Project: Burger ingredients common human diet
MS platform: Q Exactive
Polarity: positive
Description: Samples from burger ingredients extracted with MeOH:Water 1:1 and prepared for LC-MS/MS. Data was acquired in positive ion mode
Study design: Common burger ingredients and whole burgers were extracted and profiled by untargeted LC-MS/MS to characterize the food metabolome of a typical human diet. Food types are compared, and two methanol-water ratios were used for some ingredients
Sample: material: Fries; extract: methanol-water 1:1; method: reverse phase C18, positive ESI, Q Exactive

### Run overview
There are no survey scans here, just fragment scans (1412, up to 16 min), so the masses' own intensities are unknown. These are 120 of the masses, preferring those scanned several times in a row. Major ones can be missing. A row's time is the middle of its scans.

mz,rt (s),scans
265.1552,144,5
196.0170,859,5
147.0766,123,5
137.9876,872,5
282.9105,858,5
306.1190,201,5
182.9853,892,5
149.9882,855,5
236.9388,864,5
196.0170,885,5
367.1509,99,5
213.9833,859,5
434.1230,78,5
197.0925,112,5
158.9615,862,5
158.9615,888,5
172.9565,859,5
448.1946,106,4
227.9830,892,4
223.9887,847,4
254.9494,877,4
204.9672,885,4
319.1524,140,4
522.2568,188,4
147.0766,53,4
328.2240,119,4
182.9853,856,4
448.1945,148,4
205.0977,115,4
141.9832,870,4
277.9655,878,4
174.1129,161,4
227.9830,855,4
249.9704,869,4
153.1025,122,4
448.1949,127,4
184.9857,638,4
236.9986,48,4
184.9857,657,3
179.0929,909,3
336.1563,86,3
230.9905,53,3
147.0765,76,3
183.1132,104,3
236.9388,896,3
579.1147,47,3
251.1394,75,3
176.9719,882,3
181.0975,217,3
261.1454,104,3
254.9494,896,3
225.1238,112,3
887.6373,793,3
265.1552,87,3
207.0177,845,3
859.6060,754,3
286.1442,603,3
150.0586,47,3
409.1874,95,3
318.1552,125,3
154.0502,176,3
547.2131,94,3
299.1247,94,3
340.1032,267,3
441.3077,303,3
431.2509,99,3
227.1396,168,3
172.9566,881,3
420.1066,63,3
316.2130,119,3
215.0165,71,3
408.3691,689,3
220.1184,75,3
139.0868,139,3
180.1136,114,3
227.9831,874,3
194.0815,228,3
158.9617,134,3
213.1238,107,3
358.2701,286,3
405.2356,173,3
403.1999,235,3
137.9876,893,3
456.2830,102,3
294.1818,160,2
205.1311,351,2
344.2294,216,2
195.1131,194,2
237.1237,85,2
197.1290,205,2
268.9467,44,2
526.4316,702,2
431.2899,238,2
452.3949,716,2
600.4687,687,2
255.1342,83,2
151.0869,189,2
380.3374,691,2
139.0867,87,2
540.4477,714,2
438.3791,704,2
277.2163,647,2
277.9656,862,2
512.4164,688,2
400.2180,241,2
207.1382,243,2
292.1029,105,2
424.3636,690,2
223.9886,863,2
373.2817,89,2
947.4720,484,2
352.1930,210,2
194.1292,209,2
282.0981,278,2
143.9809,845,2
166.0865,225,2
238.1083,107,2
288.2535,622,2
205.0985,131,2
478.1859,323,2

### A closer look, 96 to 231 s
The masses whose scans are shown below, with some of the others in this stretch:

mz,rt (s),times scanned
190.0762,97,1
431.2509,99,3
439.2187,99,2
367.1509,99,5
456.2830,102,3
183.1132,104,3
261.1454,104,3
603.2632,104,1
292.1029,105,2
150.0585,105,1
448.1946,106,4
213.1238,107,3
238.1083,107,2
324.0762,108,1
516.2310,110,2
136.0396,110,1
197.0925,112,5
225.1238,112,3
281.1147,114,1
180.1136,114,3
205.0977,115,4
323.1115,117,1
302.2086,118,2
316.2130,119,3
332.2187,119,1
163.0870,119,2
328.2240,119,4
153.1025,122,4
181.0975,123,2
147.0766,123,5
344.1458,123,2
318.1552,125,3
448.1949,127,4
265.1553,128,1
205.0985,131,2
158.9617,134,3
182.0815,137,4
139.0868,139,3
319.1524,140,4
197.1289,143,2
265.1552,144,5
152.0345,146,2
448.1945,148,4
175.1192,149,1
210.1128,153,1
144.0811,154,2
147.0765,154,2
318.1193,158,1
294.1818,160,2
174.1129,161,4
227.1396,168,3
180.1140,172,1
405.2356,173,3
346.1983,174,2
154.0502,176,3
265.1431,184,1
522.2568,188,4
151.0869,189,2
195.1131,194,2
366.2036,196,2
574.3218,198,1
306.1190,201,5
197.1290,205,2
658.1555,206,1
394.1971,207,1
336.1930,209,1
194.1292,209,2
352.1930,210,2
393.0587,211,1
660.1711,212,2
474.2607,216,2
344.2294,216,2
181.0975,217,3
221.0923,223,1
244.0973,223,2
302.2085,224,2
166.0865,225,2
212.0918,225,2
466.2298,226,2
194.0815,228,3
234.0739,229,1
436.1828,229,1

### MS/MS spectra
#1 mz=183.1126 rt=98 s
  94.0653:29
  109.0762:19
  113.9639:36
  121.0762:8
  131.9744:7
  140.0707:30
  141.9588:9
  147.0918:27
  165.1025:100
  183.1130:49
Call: Ion formula C9H15N2O2+; adduct and structure open. May be an in-source fragment. Confidence 0.98.
Peak formulas, by exact mass:
94.0653 C6H8N+ (loss of C3H7NO2)
109.0762 C6H9N2+ (loss of C3H6O2)
121.0762 C7H9N2+ (loss of C2H6O2)
140.0707 C7H10NO2+ (loss of C2H5N)
147.0918 C9H11N2+ (loss of 2 H2O)
165.1025 C9H13N2O+ (loss of H2O)
183.1130 C9H15N2O2+ (precursor)

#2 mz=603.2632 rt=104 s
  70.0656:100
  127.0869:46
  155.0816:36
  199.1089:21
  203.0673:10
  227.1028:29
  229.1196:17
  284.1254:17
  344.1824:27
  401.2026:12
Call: Fragments with one fitting formula: 155.0816 C7H11N2O2+, 127.0869 C6H11N2O+, 70.0656 C4H8N+. Commonly read as 70.0656 (proline immonium), though other structures fit. No formula scored well. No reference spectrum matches.

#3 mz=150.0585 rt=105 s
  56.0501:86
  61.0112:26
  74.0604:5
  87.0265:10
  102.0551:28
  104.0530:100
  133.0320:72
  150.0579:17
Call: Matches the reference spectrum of Methionine. Formula C5H11NO2S, ion [M+H]+, structure CSCCC(N)C(=O)O.
Peak formulas, by exact mass:
56.0501 C3H6N+ (loss of C2H6O2S)
61.0112 C2H5S+ (loss of C3H7NO2)
74.0604 C3H8NO+ (loss of C2H4OS)
87.0265 C4H7S+ (loss of CH5NO2)
102.0551 C4H8NO2+ (loss of CH4S)
104.0530 C4H10NS+ (loss of CH2O2)
133.0320 C5H9O2S+ (loss of NH3)
150.0579 C5H12NO2S+ (precursor)

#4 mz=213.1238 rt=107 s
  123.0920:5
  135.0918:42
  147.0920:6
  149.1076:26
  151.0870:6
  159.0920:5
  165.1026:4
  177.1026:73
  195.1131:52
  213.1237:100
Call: C10H17N2O3+; most likely C10H16N2O3 as [M+H]+. No structure assigned. Confidence 0.99.
Candidates for C10H16N2O3 [M+H]+, with the chance of each:
Cc1cnc(C)c(CC(O)C(O)CO)n1 (in silico), p=8%
4-(5,6-dimethylpyrazin-2-yl)butane-1,2,3-triol, Cc1ncc(CC(O)C(O)CO)nc1C, p=7%
Cc1cnc(CC(O)C(O)CO)c(C)n1 (in silico), p=4%
something else, p=81%
Peak formulas, by exact mass:
123.0920 C7H11N2+ (loss of C3H6O3)
135.0918 C8H11N2+ (loss of C2H6O3)
147.0920 C9H11N2+
149.1076 C9H13N2+ (loss of CH2O2 + H2O)
151.0870 C8H11N2O+ (loss of C2H6O2)
159.0920 C10H11N2+ (loss of 3 H2O)
165.1026 C9H13N2O+ (loss of CH4O2)
177.1026 C10H13N2O+ (loss of 2 H2O)
195.1131 C10H15N2O2+ (loss of H2O)
213.1237 C10H17N2O3+ (precursor)

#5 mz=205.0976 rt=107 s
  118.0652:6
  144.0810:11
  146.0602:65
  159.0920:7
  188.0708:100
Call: [M+H]+ of Tryptophan (C11H12N2O2); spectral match. NC(Cc1c[nH]c2ccccc12)C(=O)O Could also be O=C(O)CNCc1c[nH]c2ccccc12.
Peak formulas, by exact mass:
118.0652 C8H8N+ (loss of C3H5NO2)
144.0810 C10H10N+ (loss of CH3NO2)
146.0602 C9H8NO+ (loss of C2H5NO)
159.0920 C10H11N2+ (loss of CH2O2)
188.0708 C11H10NO2+ (loss of NH3)

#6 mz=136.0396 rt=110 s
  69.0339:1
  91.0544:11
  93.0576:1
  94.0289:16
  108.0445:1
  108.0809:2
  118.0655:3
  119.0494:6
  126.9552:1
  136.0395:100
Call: Ion formula C7H6NO2+; adduct and structure open.

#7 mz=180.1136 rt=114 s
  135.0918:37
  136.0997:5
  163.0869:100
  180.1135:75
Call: Ion formula C9H14N3O+; adduct and structure open. Confidence 0.99.
Peak formulas, by exact mass:
135.0918 C8H11N2+ (loss of CH3NO)
163.0869 C9H11N2O+ (loss of NH3)
180.1135 C9H14N3O+ (precursor)

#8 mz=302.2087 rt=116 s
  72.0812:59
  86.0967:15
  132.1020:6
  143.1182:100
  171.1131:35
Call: C14H28N3O4+; most likely C14H27N3O4 as [M+H]+. No structure assigned. Confidence 1.00.
Candidates for C14H27N3O4 [M+H]+, with the chance of each:
Ala-Val-Ile, CCC(C)C(NC(=O)C(NC(=O)C(C)N)C(C)C)C(=O)O, p=18%
Ala-Val-Leu, CC(C)CC(NC(=O)C(NC(=O)C(C)N)C(C)C)C(=O)O, p=12%
something else, p=70%
Peak formulas, by exact mass:
72.0812 C4H10N+
86.0967 C5H12N+
132.1020 C6H14NO2+
143.1182 C7H15N2O+
171.1131 C8H15N2O2+

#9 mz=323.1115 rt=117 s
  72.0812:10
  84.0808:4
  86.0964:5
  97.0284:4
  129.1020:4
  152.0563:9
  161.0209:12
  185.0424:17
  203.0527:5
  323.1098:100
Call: Fragments with one fitting formula: 97.0284 C5H5O2+, 86.0964 C5H12N+, 84.0808 C5H10N+, 72.0812 C4H10N+. Commonly read as 86.0964 (leucine or isoleucine immonium), 84.0808 (lysine or pipecolate immonium), though other structures fit. No formula scored well. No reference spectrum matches.

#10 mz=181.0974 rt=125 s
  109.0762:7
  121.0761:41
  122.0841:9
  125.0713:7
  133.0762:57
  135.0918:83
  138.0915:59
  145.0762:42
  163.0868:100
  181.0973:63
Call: Ion formula C9H13N2O2+; adduct and structure open. Confidence 0.99.
Peak formulas, by exact mass:
109.0762 C6H9N2+ (loss of C3H4O2)
121.0761 C7H9N2+ (loss of C2H4O2)
125.0713 C6H9N2O+ (loss of C3H4O)
133.0762 C8H9N2+ (loss of CH4O2)
135.0918 C8H11N2+ (loss of CH2O2)
138.0915 C8H12NO+ (loss of HNCO)
145.0762 C9H9N2+ (loss of 2 H2O)
163.0868 C9H11N2O+ (loss of H2O)
181.0973 C9H13N2O2+ (precursor)

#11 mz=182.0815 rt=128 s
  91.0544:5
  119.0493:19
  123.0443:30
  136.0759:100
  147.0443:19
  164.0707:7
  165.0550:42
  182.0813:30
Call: C9H11NO3, seen as [M+H]+. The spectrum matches Tyrosine, NC(Cc1ccc(O)cc1)C(=O)O (MSI level 2).
Peak formulas, by exact mass:
91.0544 C7H7+ (loss of C2H5NO3)
119.0493 C8H7O+ (loss of CH5NO2)
123.0443 C7H7O2+ (loss of C2H5NO)
136.0759 C8H10NO+ (loss of CH2O2)
147.0443 C9H7O2+ (loss of H2O + NH3)
165.0550 C9H9O3+ (loss of NH3)
182.0813 C9H12NO3+ (precursor)

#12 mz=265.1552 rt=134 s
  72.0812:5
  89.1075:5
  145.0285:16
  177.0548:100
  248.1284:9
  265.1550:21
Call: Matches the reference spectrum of Feruloylputrescine. Formula C14H20N2O3, ion [M+H]+, structure COc1cc(C=CC(=O)NCCCCN)ccc1O.
Peak formulas, by exact mass:
72.0812 C4H10N+ (piece *CCCCN)
89.1075 C4H13N2+ (piece *NCCCCN)
145.0285 C9H5O2+
177.0548 C10H9O3+ feruloyl acylium
248.1284 C14H18NO3+ (loss of NH3)
265.1550 C14H21N2O3+ (precursor)

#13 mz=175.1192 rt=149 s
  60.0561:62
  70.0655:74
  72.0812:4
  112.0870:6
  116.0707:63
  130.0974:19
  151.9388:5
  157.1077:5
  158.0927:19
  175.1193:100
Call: Putatively Arginine (C6H14N4O2, [M+H]+): C(N)(CCCNC(=N)N)C(=O)O.
Peak formulas, by exact mass:
70.0655 C4H8N+
72.0812 C4H10N+
112.0870 C5H10N3+ (loss of CH5NO2)
116.0707 C5H10NO2+ (piece *CCCC(N)C(=O)O)
130.0974 C5H12N3O+ (loss of CH3NO)
157.1077 C6H13N4O+ (loss of H2O)
158.0927 C6H12N3O2+ (loss of NH3)
175.1193 C6H15N4O2+ (precursor)

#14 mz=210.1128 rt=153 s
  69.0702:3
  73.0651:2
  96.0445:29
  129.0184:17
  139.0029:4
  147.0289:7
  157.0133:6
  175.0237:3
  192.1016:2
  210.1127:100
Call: C11H16NO3+; most likely C11H15NO3 as [M+H]+. No structure assigned.

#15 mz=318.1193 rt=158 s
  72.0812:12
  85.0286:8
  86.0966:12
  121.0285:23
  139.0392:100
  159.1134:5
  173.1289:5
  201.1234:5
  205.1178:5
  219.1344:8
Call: [M+NH4]+ of C13H16O8; a weak lead is Benzoic acid + 1O, O-Hex, O=C(O)c1ccc(OC2OC(CO)C(O)C(O)C2O)cc1 or something close to it. Confidence 0.59.
Candidates for C13H16O8 [M+NH4]+, with the chance of each:
Benzoic acid + 1O, O-Hex, O=C(O)c1ccc(OC2OC(CO)C(O)C(O)C2O)cc1, p=14%
glucosyl salicylate, O=C(OC1OC(CO)C(O)C(O)C1O)c1ccccc1O, p=4%
1-(4-Hydroxybenzoyl)glucose, O=C(OC1OC(CO)C(O)C(O)C1O)c1ccc(O)cc1, p=4%
something else, p=78%
Peak formulas, by exact mass:
85.0286 C4H5O2+
121.0285 C7H5O2+
139.0392 C7H7O3+

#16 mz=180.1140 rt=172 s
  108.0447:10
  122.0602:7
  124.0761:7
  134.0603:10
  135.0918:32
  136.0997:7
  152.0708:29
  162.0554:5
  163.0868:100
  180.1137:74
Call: Ion formula C9H14N3O+; adduct and structure open. Confidence 0.99.
Peak formulas, by exact mass:
108.0447 C6H6NO+ (loss of C3H8N2)
122.0602 C7H8NO+ (loss of C2H6N2)
124.0761 C7H10NO+ (loss of C2H4N2)
134.0603 C8H8NO+ (loss of CH6N2)
135.0918 C8H11N2+ (loss of CH3NO)
163.0868 C9H11N2O+ (loss of NH3)
180.1137 C9H14N3O+ (precursor)

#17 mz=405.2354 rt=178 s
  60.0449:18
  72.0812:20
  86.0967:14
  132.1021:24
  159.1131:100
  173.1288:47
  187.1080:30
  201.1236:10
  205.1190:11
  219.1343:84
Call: C17H33N4O7+; most likely C17H32N4O7 as [M+H]+. No structure assigned. Confidence 0.98. Likely class: Polypeptides.
Candidates for C17H32N4O7 [M+H]+, with the chance of each:
CC(C)CC(NC(=O)C(CO)NC(=O)C(NC(=O)C(N)CO)C(C)C)C(=O)O (in silico), p=16%
CCC(C)C(NC(=O)C(CO)NC(=O)C(NC(=O)C(N)CO)C(C)C)C(=O)O (in silico), p=6%
something else, p=78%
Peak formulas, by exact mass:
60.0449 C2H6NO+
72.0812 C4H10N+
86.0967 C5H12N+
132.1021 C6H14NO2+
159.1131 C7H15N2O2+
173.1288 C8H17N2O2+
187.1080 C8H15N2O3+
201.1236 C9H17N2O3+
205.1190 C8H17N2O4+
219.1343 C9H19N2O4+

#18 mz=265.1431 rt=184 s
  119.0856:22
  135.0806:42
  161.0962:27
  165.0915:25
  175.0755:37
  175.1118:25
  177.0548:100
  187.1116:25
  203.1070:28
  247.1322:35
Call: Ion formula C15H21O4+; adduct and structure open. Confidence 1.00.
Peak formulas, by exact mass:
119.0856 C9H11+
135.0806 C9H11O+
161.0962 C11H13O+
165.0915 C10H13O2+
175.0755 C11H11O2+ (loss of C4H10O2)
175.1118 C12H15O+ (loss of C3H6O3)
177.0548 C10H9O3+ (loss of C5H12O)
187.1116 C13H15O+ (loss of C2H6O3)
203.1070 C13H15O2+ (loss of C2H6O2)
247.1322 C15H19O3+ (loss of H2O)

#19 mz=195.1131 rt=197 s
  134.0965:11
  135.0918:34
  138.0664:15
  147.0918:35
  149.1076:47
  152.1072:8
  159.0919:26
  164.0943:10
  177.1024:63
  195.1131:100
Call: C10H15N2O2+; most likely C10H14N2O2 as [M+H]+. No structure assigned. Confidence 0.94.
Candidates for C10H14N2O2 [M+H]+, with the chance of each:
4-(5,6-dimethylpyrazin-2-yl)but-3-ene-1,2-diol, Cc1ncc(C=CC(O)CO)nc1C, p=7%
Cc1cnc(C=CC(O)CO)c(C)n1 (in silico), p=4%
something else, p=89%
Peak formulas, by exact mass:
134.0965 C9H12N+ (loss of CH3NO2)
135.0918 C8H11N2+ (loss of C2H4O2)
147.0918 C9H11N2+ (loss of CH4O2)
149.1076 C9H13N2+ (loss of CH2O2)
152.1072 C9H14NO+ (loss of HNCO)
159.0919 C10H11N2+ (loss of 2 H2O)
164.0943 C9H12N2O+•
177.1024 C10H13N2O+ (loss of H2O)
195.1131 C10H15N2O2+ (precursor)

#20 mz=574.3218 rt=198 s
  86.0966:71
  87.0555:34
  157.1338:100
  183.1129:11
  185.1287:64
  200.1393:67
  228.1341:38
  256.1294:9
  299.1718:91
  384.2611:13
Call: Fragments with one fitting formula: 157.1338 C8H17N2O+, 87.0555 C3H7N2O+, 86.0966 C5H12N+. Commonly read as 86.0966 (leucine or isoleucine immonium), though other structures fit. No formula scored well. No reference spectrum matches.

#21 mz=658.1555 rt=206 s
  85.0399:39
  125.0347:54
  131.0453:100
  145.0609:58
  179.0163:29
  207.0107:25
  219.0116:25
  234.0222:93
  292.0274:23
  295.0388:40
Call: Best ion formula, uncertain: C26H32N3O15S+. Confidence 0.59.
Peak formulas, by exact mass:
85.0399 C3H5N2O+
125.0347 C5H5N2O2+
131.0453 C4H7N2O3+
145.0609 C5H9N2O3+
179.0163 C9H7O2S+
219.0116 C11H7O3S+
234.0222 C11H8NO3S+

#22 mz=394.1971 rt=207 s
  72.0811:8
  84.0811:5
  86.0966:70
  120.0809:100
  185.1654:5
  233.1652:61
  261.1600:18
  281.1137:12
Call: [M+H]+ of C19H27N3O6; a weak lead is Leu-Phe-Asp, CC(C)CC(N)C(=O)NC(Cc1ccccc1)C(=O)NC(CC(=O)O)C(=O)O or something close to it. Confidence 0.53.
Peak formulas, by exact mass:
72.0811 C4H10N+
84.0811 C5H10N+
86.0966 C5H12N+
120.0809 C8H10N+
185.1654 C10H21N2O+
233.1652 C14H21N2O+
261.1600 C15H21N2O2+
281.1137 C13H17N2O5+

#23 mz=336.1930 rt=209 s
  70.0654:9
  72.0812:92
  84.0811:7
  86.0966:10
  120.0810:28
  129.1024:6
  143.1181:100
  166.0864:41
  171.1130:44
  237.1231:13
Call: [M+H]+ of C17H25N3O4; a weak lead is Ala-Val-Phe, CC(N)C(=O)NC(C(=O)NC(Cc1ccccc1)C(=O)O)C(C)C or something close to it. Confidence 0.53.
Candidates for C17H25N3O4 [M+H]+, with the chance of each:
Ala-Val-Phe, CC(N)C(=O)NC(C(=O)NC(Cc1ccccc1)C(=O)O)C(C)C, p=25%
Val-Ala-Phe, CC(NC(=O)C(N)C(C)C)C(=O)NC(Cc1ccccc1)C(=O)O, p=7%
something else, p=68%
Peak formulas, by exact mass:
70.0654 C4H8N+
72.0812 C4H10N+
84.0811 C5H10N+
86.0966 C5H12N+
120.0810 C8H10N+
129.1024 C6H13N2O+
143.1181 C7H15N2O+
166.0864 C9H12NO2+
171.1130 C8H15N2O2+
237.1231 C12H17N2O3+ (loss of C5H9NO)

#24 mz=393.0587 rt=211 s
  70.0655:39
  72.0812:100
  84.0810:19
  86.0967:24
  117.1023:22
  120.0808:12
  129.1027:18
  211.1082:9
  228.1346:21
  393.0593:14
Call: Fragments with one fitting formula: 129.1027 C6H13N2O+, 120.0808 C8H10N+, 117.1023 C5H13N2O+, 86.0967 C5H12N+, 84.0810 C5H10N+, 72.0812 C4H10N+, 70.0655 C4H8N+. Commonly read as 86.0967 (leucine or isoleucine immonium), 84.0810 (lysine or pipecolate immonium), 70.0655 (proline immonium), though other structures fit. No formula scored well. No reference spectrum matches.

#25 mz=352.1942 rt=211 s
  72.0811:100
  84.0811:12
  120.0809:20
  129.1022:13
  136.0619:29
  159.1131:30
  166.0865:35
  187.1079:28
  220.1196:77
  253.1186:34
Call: Fragments with one fitting formula: 159.1131 C7H15N2O2+, 136.0619 C5H6N5+, 129.1022 C6H13N2O+, 120.0809 C8H10N+, 84.0811 C5H10N+, 72.0811 C4H10N+. Commonly read as 136.0619 (protonated adenine), 120.0809 (phenylalanine immonium), though other structures fit. No formula scored well. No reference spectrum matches.

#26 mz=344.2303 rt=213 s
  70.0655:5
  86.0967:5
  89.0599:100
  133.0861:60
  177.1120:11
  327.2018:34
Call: [M+NH4]+ of C14H30O8: heptaethylene glycol, OCCOCCOCCOCCOCCOCCOCCO. Confidence 0.94.
Candidates for C14H30O8 [M+NH4]+, with the chance of each:
heptaethylene glycol, OCCOCCOCCOCCOCCOCCOCCO, p=94%
something else, p=6%
Peak formulas, by exact mass:
89.0599 C4H9O2+ (piece *CCOCCO)
133.0861 C6H13O3+ (piece *CCOCCOCCO)
177.1120 C8H17O4+ (piece *CCOCCOCCOCCO)
327.2018 C14H31O8+ (loss of NH3)

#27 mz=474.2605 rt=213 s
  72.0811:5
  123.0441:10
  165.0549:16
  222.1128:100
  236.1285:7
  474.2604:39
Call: Likely Di-dihydrocaffeoyl spermidine, O=C(CCc1ccc(O)c(O)c1)NCCCCNCCCNC(=O)CCc1ccc(O)c(O)c1 (C25H35N3O6, [M+H]+). Confidence 0.82.
Candidates for C25H35N3O6 [M+H]+, with the chance of each:
Di-dihydrocaffeoyl spermidine, O=C(CCc1ccc(O)c(O)c1)NCCCCNCCCNC(=O)CCc1ccc(O)c(O)c1, p=82%
NCCCCN(CCCNC(=O)CCc1ccc(O)c(O)c1)C(=O)CCc1ccc(O)c(O)c1, p=6%
NCCCNCCCCN(C(=O)CCc1ccc(O)c(O)c1)C(=O)CCc1ccc(O)c(O)c1, p=3%
NCCCN(CCCCNC(=O)CCc1ccc(O)c(O)c1)C(=O)CCc1ccc(O)c(O)c1, p=3%
something else, p=6%
Peak formulas, by exact mass:
72.0811 C4H10N+
123.0441 C7H7O2+ (piece *Cc1ccc(O)c(O)c1)
165.0549 C9H9O3+ (piece *C(=O)CCc1ccc(O)c(O)c1)
222.1128 C12H16NO3+ (piece *CCCNC(=O)CCc1ccc(O)c(O)c1)
236.1285 C13H18NO3+ (piece *CCCCNC(=O)CCc1ccc(O)c(O)c1)
474.2604 C25H36N3O6+ (precursor)

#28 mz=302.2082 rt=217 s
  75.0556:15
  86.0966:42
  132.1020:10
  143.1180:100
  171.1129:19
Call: C14H28N3O4+; most likely C14H27N3O4 as [M+H]+. No structure assigned. Confidence 0.98.
Candidates for C14H27N3O4 [M+H]+, with the chance of each:
Gly-Ile-Ile, CCC(C)C(NC(=O)C(NC(=O)CN)C(C)CC)C(=O)O, p=17%
Gly-Leu-Ile, CCC(C)C(NC(=O)C(CC(C)C)NC(=O)CN)C(=O)O, p=5%
Gly-Ile-Leu, CCC(C)C(NC(=O)CN)C(=O)NC(CC(C)C)C(=O)O, p=4%
something else, p=74%
Peak formulas, by exact mass:
75.0556 C2H7N2O+
86.0966 C5H12N+
132.1020 C6H14NO2+
143.1180 C7H15N2O+
171.1129 C8H15N2O2+

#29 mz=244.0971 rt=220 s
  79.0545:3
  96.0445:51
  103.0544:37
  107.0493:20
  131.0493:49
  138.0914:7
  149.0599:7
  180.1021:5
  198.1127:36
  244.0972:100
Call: Tentatively 2-(3-hydroxypyridin-1-ium-1-yl)-3-phenylpropanoate, O=C(O)C(Cc1ccccc1)[n+]1cccc(O)c1 (C14H14NO3, [M]+). Confidence 0.57.
Candidates for C14H14NO3 [M]+, with the chance of each:
2-(3-hydroxypyridin-1-ium-1-yl)-3-phenylpropanoate, O=C(O)C(Cc1ccccc1)[n+]1cccc(O)c1, p=57%
something else, p=43%
Peak formulas, by exact mass:
79.0545 C6H7+
96.0445 C5H6NO+
103.0544 C8H7+
107.0493 C7H7O+
131.0493 C9H7O+
149.0599 C9H9O2+ (loss of C5H5NO)
244.0972 C14H14NO3+ (precursor)

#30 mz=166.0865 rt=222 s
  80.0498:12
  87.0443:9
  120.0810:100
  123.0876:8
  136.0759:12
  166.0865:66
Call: Ion formula C9H12NO2+; adduct and structure open. Confidence 1.00.
Peak formulas, by exact mass:
80.0498 C5H6N+ (loss of C4H6O2)
87.0443 C4H7O2+ (loss of C5H5N)
120.0810 C8H10N+ (loss of CH2O2)
136.0759 C8H10NO+ (loss of CH2O)
166.0865 C9H12NO2+ (precursor)

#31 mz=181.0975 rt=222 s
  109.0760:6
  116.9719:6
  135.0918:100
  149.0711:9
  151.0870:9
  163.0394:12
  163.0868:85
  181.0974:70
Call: Ion formula C9H13N2O2+; adduct and structure open. Confidence 1.00.
Peak formulas, by exact mass:
109.0760 C6H9N2+ (loss of C3H4O2)
135.0918 C8H11N2+ (loss of CH2O2)
149.0711 C8H9N2O+ (loss of CH4O)
151.0870 C8H11N2O+ (loss of CH2O)
163.0868 C9H11N2O+ (loss of H2O)
181.0974 C9H13N2O2+ (precursor)

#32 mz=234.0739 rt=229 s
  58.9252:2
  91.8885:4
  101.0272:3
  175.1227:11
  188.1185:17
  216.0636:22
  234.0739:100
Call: Best ion formula, uncertain: C10H13NNaO4+. This scan alone may not settle the call.

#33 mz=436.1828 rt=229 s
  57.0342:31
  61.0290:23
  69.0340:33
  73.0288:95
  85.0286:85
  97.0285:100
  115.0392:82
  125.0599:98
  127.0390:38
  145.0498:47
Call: Ion formula C18H30NO11+; adduct and structure open. Confidence 1.00.
Peak formulas, by exact mass:
57.0342 C3H5O+
61.0290 C2H5O2+
69.0340 C4H5O+
73.0288 C3H5O2+
85.0286 C4H5O2+
97.0285 C5H5O2+
115.0392 C5H7O3+
125.0599 C7H9O2+
127.0390 C6H7O3+
145.0498 C6H9O4+

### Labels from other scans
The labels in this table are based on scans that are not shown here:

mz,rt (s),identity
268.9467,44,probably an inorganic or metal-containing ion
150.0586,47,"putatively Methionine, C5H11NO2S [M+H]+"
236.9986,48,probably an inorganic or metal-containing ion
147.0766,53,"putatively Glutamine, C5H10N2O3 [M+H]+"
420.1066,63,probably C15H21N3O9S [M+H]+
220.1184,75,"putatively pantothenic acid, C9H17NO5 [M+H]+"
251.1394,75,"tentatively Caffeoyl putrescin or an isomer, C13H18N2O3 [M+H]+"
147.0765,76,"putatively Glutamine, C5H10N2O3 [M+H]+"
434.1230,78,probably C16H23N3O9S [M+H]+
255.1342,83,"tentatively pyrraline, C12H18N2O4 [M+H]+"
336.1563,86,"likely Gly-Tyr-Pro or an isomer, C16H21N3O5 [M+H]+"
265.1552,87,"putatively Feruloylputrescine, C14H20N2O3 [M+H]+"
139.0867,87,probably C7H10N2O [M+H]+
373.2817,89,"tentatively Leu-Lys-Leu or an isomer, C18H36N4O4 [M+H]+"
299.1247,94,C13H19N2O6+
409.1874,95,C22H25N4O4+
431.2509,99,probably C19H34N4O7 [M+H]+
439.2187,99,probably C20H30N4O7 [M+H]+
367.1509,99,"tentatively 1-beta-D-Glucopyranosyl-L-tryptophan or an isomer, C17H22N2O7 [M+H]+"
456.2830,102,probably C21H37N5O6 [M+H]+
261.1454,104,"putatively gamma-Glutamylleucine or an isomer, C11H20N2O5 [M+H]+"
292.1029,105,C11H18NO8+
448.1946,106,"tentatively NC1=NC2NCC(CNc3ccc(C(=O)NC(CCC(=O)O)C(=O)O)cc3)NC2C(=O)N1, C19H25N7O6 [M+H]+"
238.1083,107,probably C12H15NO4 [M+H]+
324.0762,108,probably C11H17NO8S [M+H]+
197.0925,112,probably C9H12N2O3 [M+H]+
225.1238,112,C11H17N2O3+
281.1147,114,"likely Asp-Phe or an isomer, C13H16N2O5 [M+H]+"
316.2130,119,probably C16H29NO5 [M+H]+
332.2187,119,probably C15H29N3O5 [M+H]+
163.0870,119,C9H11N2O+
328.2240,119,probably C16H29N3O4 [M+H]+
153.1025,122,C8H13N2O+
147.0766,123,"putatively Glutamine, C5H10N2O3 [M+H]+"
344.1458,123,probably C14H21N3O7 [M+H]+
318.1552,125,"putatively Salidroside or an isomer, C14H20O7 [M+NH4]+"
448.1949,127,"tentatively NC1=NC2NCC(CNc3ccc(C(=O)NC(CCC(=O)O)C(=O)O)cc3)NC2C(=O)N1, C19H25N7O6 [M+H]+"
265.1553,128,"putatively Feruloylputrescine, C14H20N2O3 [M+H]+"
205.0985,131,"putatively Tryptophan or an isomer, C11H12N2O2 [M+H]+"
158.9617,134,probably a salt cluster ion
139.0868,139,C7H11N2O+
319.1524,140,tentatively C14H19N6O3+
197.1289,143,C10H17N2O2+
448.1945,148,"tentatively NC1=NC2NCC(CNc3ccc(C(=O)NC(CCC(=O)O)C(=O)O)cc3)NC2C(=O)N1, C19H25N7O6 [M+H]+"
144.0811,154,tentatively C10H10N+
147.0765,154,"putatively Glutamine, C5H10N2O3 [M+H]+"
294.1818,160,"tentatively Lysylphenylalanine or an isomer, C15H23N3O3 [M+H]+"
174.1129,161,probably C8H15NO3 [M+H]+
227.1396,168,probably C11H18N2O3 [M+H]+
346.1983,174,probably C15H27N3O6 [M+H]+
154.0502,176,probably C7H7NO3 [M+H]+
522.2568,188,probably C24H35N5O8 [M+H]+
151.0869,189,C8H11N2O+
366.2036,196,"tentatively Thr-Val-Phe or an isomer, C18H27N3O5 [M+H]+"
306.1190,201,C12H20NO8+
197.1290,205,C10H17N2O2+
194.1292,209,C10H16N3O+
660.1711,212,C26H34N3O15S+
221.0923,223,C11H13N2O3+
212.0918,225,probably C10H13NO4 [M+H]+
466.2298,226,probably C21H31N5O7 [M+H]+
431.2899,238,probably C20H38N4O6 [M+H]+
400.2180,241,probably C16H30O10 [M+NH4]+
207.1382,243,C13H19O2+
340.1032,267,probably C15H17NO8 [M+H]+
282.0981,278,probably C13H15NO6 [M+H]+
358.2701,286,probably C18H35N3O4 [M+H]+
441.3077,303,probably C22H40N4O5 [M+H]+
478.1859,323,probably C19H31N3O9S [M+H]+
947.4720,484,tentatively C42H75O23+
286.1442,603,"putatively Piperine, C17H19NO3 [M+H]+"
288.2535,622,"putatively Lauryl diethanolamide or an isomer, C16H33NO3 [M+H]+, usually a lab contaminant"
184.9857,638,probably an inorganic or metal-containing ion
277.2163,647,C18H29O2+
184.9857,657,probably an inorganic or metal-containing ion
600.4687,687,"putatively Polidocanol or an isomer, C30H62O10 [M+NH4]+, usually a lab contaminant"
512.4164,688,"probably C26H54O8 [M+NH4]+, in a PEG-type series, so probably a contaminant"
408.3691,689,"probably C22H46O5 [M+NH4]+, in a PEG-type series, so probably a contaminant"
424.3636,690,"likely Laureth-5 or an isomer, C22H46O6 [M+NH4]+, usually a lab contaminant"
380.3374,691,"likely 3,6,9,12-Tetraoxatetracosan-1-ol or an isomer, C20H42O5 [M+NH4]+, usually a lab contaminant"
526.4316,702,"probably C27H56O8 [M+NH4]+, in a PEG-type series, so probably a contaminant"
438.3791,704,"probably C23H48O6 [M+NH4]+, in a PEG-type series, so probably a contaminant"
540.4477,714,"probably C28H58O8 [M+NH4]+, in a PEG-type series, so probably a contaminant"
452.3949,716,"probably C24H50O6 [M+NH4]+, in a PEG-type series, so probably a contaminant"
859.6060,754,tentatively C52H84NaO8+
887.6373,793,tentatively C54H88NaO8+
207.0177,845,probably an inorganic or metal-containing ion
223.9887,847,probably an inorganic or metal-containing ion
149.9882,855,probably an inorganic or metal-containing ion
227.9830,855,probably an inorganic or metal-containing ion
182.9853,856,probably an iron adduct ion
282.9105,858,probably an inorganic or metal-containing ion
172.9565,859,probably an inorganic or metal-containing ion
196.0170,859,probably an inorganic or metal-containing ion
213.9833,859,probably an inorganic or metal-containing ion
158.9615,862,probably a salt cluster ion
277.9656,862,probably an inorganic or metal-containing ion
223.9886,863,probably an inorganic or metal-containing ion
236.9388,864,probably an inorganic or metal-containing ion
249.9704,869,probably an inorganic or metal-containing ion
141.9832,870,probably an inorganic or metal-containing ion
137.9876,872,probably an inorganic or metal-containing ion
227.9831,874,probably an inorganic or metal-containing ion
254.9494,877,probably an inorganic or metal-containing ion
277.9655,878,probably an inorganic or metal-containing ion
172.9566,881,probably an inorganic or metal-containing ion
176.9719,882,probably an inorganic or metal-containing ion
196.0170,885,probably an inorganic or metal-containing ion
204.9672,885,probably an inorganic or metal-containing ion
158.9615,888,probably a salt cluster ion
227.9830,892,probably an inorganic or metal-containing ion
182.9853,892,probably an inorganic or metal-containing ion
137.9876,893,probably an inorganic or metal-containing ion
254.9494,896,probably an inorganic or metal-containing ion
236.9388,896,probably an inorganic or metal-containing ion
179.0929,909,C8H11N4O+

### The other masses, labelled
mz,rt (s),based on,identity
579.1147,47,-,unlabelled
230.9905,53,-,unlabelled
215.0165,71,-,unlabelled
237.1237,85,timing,probably [M+H-H2O]+ of the molecule that gives 255.1342 (tentatively pyrraline)
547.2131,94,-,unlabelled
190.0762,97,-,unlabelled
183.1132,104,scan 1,C9H15N2O2+
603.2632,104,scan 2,unlabelled
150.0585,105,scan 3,"putatively Methionine, C5H11NO2S [M+H]+"
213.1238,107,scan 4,probably C10H16N2O3 [M+H]+
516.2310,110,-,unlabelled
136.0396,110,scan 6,probably C7H6NO2+
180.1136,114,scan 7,C9H14N3O+
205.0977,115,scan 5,"putatively Tryptophan or an isomer, C11H12N2O2 [M+H]+"
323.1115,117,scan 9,unlabelled
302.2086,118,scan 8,probably C14H27N3O4 [M+H]+
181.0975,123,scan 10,C9H13N2O2+
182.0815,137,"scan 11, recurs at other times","putatively Tyrosine, C9H11NO3 [M+H]+ (perhaps background, or a peak's tail)"
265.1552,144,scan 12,"putatively Feruloylputrescine, C14H20N2O3 [M+H]+"
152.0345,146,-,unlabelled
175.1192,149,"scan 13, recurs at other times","putatively Arginine, C6H14N4O2 [M+H]+ (perhaps background, or a peak's tail)"
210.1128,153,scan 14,probably C11H15NO3 [M+H]+
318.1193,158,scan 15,"tentatively Benzoic acid + 1O, O-Hex or an isomer, C13H16O8 [M+NH4]+"
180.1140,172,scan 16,C9H14N3O+
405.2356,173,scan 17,probably C17H32N4O7 [M+H]+
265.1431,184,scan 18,C15H21O4+
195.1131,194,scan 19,probably C10H14N2O2 [M+H]+
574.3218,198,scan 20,unlabelled
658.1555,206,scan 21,tentatively C26H32N3O15S+
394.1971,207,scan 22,"tentatively Leu-Phe-Asp or an isomer, C19H27N3O6 [M+H]+"
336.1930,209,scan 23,"tentatively Ala-Val-Phe or an isomer, C17H25N3O4 [M+H]+"
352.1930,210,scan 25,unlabelled
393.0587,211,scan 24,unlabelled
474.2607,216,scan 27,"likely Di-dihydrocaffeoyl spermidine, C25H35N3O6 [M+H]+"
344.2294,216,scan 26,"heptaethylene glycol, C14H30O8 [M+NH4]+, usually a lab contaminant"
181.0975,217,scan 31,C9H13N2O2+
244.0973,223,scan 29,"tentatively 2-(3-hydroxypyridin-1-ium-1-yl)-3-phenylpropanoate, C14H14NO3 [M]+"
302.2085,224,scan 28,probably C14H27N3O4 [M+H]+
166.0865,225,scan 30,C9H12NO2+
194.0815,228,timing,probably [M+H-H2O]+ of the molecule that gives 212.0918 (C10H13NO4)
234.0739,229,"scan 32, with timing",probably [M+Na]+ of the molecule that gives 212.0918 (C10H13NO4)
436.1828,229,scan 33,C18H30NO11+
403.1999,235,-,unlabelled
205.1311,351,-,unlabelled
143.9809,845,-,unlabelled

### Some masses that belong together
- At 83 s, 2 masses probably come from one molecule, tentatively pyrraline (C12H18N2O4): 255.1342 [M+H]+ and 237.1237 [M+H-H2O]+.
- At 225 s, 3 masses probably come from one molecule, C10H13NO4: 212.0918 [M+H]+, 234.0739 [M+Na]+ and 194.0815 [M+H-H2O]+.